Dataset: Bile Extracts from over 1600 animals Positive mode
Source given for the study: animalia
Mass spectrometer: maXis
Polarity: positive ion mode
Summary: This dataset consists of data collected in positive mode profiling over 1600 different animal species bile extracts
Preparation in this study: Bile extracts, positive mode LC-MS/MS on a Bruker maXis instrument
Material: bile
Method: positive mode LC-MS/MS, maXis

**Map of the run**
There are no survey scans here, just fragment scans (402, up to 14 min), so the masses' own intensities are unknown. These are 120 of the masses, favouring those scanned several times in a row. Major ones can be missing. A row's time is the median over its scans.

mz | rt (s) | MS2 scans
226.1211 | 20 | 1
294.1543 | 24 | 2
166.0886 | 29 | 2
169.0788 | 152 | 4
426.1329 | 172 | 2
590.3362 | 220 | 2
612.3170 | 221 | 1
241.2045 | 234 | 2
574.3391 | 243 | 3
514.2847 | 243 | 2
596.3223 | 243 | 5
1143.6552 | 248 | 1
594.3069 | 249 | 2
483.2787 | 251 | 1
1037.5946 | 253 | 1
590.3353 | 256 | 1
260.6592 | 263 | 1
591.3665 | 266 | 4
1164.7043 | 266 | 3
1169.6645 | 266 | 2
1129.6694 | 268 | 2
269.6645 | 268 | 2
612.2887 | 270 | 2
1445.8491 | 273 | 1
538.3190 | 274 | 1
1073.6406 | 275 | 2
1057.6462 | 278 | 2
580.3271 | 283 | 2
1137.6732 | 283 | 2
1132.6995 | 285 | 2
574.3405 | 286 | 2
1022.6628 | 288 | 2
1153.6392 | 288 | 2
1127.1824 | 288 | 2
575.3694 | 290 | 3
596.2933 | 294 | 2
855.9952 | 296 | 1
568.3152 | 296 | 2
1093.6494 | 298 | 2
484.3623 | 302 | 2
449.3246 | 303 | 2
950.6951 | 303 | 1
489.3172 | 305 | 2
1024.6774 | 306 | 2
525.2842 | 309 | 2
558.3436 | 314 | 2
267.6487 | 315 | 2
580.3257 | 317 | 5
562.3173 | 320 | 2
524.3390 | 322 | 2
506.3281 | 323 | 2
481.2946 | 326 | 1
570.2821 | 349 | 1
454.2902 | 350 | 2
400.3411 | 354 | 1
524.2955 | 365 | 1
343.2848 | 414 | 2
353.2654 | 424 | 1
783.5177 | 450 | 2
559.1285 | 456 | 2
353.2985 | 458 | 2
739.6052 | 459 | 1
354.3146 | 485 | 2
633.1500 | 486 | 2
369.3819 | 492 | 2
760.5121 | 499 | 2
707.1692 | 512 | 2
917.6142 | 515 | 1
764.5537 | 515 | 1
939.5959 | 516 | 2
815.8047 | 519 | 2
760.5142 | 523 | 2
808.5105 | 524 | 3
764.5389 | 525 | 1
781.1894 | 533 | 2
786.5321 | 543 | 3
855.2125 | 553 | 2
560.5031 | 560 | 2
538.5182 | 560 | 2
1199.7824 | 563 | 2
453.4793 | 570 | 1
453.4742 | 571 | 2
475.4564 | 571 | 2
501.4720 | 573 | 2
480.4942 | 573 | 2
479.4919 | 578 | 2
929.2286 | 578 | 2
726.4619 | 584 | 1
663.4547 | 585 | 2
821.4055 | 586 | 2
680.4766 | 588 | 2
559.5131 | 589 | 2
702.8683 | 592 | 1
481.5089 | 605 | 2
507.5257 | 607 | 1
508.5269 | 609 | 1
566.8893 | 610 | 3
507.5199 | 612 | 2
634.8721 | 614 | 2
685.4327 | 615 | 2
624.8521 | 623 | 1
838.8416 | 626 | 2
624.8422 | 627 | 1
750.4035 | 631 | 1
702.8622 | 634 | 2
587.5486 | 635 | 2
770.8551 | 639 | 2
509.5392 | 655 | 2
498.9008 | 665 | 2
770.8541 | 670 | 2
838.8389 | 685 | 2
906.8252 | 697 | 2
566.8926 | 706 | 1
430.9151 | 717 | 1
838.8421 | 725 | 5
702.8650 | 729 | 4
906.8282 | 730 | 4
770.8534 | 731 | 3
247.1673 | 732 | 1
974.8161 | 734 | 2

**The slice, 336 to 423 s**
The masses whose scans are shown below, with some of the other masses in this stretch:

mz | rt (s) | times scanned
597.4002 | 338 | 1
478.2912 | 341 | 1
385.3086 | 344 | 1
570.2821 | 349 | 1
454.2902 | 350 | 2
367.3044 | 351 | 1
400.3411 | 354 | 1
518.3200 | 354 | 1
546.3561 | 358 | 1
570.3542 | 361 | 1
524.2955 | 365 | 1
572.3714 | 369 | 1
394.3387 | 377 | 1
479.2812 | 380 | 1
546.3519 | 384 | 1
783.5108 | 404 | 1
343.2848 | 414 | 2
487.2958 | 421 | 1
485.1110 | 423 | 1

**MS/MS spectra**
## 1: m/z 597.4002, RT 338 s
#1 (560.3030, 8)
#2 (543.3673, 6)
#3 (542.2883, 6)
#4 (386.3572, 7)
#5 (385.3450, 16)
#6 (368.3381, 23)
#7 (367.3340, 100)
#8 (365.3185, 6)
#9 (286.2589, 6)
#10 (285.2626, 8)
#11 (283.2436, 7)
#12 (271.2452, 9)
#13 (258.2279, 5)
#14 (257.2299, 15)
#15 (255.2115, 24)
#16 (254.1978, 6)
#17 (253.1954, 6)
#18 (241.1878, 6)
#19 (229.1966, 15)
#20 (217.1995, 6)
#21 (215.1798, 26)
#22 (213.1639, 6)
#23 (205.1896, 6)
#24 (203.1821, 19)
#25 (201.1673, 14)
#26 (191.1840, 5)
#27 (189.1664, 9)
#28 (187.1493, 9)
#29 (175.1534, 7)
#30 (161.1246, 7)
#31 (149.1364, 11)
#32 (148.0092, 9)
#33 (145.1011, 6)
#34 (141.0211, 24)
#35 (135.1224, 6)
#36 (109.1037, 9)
Tentative composition C33H57O9+. This scan alone may not settle the call. Confidence 0.78.
Peak assignments:
- 543.3673: C33H51O6+
- 385.3450: C27H45O+
- 367.3340: C27H43+
- 283.2436: C21H31+
- 255.2115: C19H27+
- 253.1954: C19H25+
- 229.1966: C17H25+
- 215.1798: C16H23+
- 213.1639: C16H21+
- 187.1493: C14H19+
- 145.1011: C11H13+

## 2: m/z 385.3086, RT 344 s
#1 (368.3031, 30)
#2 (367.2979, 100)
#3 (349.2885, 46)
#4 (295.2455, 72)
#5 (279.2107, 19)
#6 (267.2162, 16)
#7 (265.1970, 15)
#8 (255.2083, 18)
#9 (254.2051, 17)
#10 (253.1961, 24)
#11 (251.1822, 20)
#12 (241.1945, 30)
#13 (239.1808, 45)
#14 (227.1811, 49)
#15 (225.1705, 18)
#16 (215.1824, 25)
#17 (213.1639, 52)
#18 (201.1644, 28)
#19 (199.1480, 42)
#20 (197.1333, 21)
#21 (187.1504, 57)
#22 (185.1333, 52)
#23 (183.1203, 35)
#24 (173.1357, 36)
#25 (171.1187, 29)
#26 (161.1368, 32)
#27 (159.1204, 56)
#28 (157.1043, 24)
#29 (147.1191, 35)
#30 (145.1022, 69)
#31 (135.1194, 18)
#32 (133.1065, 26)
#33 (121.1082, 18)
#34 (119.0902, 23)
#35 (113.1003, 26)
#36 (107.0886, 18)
Ion C26H41O2+, likely [M+H-2H2O]+ of C26H44O4; structure open. Much of the strong signal is not assigned to this ion.

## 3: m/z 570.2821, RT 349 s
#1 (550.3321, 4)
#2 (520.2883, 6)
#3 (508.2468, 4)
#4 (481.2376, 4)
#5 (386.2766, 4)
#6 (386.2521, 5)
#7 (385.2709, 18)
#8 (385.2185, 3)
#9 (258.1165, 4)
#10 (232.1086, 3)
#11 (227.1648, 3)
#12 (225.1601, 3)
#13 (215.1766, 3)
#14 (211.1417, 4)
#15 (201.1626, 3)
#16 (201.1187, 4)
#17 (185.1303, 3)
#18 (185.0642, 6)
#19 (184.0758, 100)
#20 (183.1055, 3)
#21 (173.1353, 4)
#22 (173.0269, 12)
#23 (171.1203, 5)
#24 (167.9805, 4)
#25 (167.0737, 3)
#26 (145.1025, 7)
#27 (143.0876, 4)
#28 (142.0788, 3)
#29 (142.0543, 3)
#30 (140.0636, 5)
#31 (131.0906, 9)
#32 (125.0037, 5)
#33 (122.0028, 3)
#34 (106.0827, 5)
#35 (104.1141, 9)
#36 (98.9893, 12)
Ion C28H45NO9P+, likely [M+H]+ of C28H44NO9P; structure open. Confidence 0.88. Likely class: Glycerophospholipids. This scan alone may not settle the call.
Peak assignments:
- 508.2468: C26H39NO7P+
- 386.2521: C20H36NO6+
- 184.0758: C12H10NO+

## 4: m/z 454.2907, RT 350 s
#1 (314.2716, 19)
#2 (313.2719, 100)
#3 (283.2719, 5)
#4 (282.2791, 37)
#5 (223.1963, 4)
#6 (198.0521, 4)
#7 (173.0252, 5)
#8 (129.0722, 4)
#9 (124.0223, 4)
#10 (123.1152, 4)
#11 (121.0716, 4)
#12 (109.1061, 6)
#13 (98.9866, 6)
LPE 16:0, C21H44NO7P, [M+H]+; lysophosphatidylethanolamine by its class-specific fragments. Branching and the place of the chain on the backbone are not determined.
Peak assignments:
- 313.2719: C19H37O3+
- 282.2791: C18H36NO+

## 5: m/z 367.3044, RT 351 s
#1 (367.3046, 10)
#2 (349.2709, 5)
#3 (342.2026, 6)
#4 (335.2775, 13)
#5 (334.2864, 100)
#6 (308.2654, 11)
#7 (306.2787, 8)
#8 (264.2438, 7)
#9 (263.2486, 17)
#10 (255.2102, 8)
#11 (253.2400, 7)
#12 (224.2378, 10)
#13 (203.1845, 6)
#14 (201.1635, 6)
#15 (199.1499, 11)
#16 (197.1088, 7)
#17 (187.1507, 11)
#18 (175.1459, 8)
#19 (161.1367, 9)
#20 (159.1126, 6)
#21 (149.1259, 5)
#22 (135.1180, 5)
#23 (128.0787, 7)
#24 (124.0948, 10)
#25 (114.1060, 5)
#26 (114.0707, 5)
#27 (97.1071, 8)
Losses from the precursor: CH4O to 335.2775. Small ions: 135.1180 C10H15+.

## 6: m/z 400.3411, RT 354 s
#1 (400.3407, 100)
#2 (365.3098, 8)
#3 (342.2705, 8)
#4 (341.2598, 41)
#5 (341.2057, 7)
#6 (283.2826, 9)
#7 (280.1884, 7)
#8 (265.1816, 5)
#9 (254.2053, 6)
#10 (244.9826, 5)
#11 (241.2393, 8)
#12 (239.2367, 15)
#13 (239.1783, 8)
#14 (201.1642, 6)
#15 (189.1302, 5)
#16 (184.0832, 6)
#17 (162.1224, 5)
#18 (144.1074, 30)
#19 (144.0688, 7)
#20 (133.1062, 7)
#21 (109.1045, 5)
The ion is C23H46NO4+.

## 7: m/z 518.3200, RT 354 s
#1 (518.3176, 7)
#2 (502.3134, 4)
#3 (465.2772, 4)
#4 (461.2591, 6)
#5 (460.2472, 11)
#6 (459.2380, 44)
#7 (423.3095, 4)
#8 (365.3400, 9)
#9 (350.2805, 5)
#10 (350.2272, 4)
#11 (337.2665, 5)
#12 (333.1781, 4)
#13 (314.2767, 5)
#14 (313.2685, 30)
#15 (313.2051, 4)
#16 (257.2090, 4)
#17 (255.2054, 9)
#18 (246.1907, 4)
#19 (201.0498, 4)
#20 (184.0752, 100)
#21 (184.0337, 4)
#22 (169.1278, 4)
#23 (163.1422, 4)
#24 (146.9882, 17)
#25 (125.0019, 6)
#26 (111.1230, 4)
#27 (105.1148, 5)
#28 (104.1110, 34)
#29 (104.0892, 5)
Ion C26H49NO7P+, likely [M+H]+ of C26H48NO7P; structure open. Confidence 0.80. Likely class: Glycerophospholipids.
Peak assignments:
- 518.3176: precursor
- 465.2772: C26H42O5P+
- 460.2472: C22H39NO7P+
- 365.3400: C24H45O2+
- 184.0752: C12H10NO+

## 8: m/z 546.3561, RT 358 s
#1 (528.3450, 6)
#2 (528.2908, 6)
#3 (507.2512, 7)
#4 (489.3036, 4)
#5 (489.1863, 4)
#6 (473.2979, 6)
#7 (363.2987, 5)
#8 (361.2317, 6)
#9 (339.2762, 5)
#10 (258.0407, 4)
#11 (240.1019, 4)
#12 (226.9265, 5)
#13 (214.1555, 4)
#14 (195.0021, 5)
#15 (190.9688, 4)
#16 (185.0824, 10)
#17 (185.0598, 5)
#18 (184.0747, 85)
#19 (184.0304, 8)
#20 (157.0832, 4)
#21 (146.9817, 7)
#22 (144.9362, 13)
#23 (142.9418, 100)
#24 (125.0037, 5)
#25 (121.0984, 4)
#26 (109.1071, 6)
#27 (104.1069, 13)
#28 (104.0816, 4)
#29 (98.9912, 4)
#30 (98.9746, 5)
Ion C28H53NO7P+, likely [M+H]+ of C28H52NO7P; structure open.

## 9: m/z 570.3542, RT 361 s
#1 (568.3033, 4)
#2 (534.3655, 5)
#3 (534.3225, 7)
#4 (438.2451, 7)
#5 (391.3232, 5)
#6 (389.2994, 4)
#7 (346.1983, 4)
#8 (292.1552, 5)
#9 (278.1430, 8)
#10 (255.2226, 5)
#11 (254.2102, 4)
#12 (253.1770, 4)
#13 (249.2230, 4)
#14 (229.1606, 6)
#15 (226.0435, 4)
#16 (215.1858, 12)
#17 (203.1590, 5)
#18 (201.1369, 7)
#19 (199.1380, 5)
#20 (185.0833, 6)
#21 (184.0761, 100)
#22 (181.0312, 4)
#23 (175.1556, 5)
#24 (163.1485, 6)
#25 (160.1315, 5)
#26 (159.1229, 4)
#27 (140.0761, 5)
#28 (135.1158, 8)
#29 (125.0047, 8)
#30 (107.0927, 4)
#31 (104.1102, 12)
Ion C30H53NO7P+, likely [M+H]+ of C30H52NO7P; structure open. Confidence 0.82. Likely class: Glycerophospholipids.
Peak assignments:
- 292.1552: C16H22NO4+
- 253.1770: C15H25O3+
- 249.2230: C17H29O+
- 229.1606: C16H21O+
- 184.0761: C12H10NO+
- 163.1485: C12H19+
- 160.1315: C8H18NO2+
- 135.1158: C10H15+

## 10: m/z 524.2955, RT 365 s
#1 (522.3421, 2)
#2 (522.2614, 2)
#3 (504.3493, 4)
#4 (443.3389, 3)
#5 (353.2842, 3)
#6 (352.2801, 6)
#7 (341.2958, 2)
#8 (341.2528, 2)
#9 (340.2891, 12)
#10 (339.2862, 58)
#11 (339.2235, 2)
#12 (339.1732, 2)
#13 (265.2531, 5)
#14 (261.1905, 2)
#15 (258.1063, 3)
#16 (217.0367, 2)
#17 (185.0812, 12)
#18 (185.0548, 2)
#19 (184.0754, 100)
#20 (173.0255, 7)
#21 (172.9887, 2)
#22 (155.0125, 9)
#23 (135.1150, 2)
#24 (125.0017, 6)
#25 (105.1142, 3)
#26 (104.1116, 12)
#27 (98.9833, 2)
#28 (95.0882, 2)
Lipid LPS 18:1 (C24H46NO9P, [M+H]+); chains and positions are not fixed. Confidence 0.96.
Peak assignments:
- 339.2862: C21H39O3+
- 265.2531: C18H33O+
- 184.0754: C12H10NO+

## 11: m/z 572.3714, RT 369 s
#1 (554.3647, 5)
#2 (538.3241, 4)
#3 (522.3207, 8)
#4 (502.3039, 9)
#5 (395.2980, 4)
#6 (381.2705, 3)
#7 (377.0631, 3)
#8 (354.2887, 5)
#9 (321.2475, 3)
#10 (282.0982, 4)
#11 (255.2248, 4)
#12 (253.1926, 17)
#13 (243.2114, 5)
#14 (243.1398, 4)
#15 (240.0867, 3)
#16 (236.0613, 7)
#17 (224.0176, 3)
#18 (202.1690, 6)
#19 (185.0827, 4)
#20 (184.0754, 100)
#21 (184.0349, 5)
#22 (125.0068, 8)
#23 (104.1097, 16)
Ion C30H55NO7P+, likely [M+H]+ of C30H54NO7P; structure open. Confidence 0.78. Likely class: Glycerophospholipids.
Peak assignments:
- 554.3647: C30H53NO6P+
- 538.3241: C29H49NO6P+
- 243.2114: C18H27+
- 184.0754: C12H10NO+
- 184.0349: C4H11NO5P+

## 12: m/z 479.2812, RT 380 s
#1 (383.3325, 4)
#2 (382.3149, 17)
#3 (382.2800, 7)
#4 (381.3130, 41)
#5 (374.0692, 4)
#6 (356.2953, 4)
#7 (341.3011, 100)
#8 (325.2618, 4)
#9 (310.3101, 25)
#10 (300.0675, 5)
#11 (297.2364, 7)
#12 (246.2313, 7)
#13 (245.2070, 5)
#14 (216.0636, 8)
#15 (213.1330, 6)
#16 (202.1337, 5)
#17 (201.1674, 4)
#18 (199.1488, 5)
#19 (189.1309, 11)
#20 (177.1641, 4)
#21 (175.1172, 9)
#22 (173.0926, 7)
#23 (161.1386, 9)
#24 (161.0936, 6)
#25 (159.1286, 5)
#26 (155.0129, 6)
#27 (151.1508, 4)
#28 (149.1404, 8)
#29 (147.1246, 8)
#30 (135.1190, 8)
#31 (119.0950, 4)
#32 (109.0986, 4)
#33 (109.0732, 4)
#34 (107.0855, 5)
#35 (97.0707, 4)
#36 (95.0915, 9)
Small ions: 161.1386 C6H17N4O+, 149.1404 C5H17N4O+, 147.1246 C5H15N4O+.

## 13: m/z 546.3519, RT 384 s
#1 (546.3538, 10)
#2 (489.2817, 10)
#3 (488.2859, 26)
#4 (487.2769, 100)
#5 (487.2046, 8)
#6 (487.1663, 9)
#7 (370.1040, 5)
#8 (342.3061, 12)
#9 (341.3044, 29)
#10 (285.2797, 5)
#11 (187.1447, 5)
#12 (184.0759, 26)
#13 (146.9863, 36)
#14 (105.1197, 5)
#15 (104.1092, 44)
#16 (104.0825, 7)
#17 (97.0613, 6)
Tentatively the lipid LPC 18:0 (C26H54NO7P, [M+Na]+). Confidence 0.53.
Peak assignments:
- 546.3538: precursor
- 487.2769: C23H45NaO7P+
- 341.3044: C21H41O3+
- 285.2797: C18H37O2+
- 184.0759: C12H10NO+
- 97.0613: C4H10NaO+

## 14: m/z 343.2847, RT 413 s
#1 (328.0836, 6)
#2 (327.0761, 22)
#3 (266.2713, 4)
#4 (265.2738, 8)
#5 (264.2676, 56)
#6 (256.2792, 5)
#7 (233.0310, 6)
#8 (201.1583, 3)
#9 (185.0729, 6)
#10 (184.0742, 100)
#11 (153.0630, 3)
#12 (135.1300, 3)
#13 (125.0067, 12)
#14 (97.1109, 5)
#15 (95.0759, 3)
Candidate ion formulas, none certain: C21H35N4+, score 0.13.

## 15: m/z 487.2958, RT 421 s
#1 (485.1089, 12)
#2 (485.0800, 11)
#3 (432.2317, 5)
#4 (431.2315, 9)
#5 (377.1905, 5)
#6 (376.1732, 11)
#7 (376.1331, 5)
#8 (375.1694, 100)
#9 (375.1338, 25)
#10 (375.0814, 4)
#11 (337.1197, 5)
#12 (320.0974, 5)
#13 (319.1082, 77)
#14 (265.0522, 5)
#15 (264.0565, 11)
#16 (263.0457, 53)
[M+H]+ of C29H43O4P; best candidate, uncertain: CC(C)(C)c1cc2c(c(C(C)(C)C)c1)OP(=O)(O)Oc1c(cc(C(C)(C)C)cc1C(C)(C)C)C2. Confidence 0.52. Likely class: Organic phosphoric acids and derivatives.
Possible structures for C29H43O4P [M+H]+ (probability):
- 52% CC(C)(C)c1cc2c(c(C(C)(C)C)c1)OP(=O)(O)Oc1c(cc(C(C)(C)C)cc1C(C)(C)C)C2
- 4% CC(C)(C)c1ccc2c(C(C)(C)C)c1Cc1c(C(C)(C)C)ccc(c1C(C)(C)C)OP(=O)(O)O2
- 4% COP1(=O)Oc2c(cc(C(C)(C)C)cc2C(C)(C)C)-c2cc(C(C)(C)C)cc(C(C)(C)C)c2O1
- 4% CC(C)(C)c1cc2c(c(C(C)(C)C)c1)Cc1c(cc(C(C)(C)C)cc1C(C)(C)C)OP(=O)(O)O2
- 36% none of these
Peak assignments:
- 431.2315: C25H36O4P+
- 377.1905: C21H30O4P+
- 375.1694: C21H28O4P+
- 319.1082: C17H20O4P+
- 263.0457: C13H12O4P+

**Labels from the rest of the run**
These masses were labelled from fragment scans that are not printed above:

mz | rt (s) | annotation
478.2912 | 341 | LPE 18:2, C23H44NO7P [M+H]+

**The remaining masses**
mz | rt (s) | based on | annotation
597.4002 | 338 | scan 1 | tentatively C33H57O9+
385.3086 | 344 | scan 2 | probably C26H44O4 [M+H-2H2O]+ (the spectrum may be mixed)
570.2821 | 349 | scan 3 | probably C28H44NO9P [M+H]+
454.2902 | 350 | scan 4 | LPE 16:0, C21H44NO7P [M+H]+
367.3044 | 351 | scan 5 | unassigned
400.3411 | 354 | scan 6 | probably C23H46NO4+
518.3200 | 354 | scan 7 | probably C26H48NO7P [M+H]+
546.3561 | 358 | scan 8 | probably C28H52NO7P [M+H]+
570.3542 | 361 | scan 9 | probably C30H52NO7P [M+H]+
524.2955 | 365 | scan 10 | LPS 18:1, C24H46NO9P [M+H]+
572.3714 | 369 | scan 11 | probably C30H54NO7P [M+H]+
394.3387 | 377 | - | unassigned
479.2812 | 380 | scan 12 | unassigned
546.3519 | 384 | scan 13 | tentatively LPC 18:0, C26H54NO7P [M+Na]+
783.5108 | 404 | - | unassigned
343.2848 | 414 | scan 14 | unassigned
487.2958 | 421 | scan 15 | tentatively CC(C)(C)c1cc2c(c(C(C)(C)C)c1)OP(=O)(O)Oc1c(cc(C(C)(C)C)cc1C(C)(C)C)C2, C29H43O4P [M+H]+, usually a lab contaminant
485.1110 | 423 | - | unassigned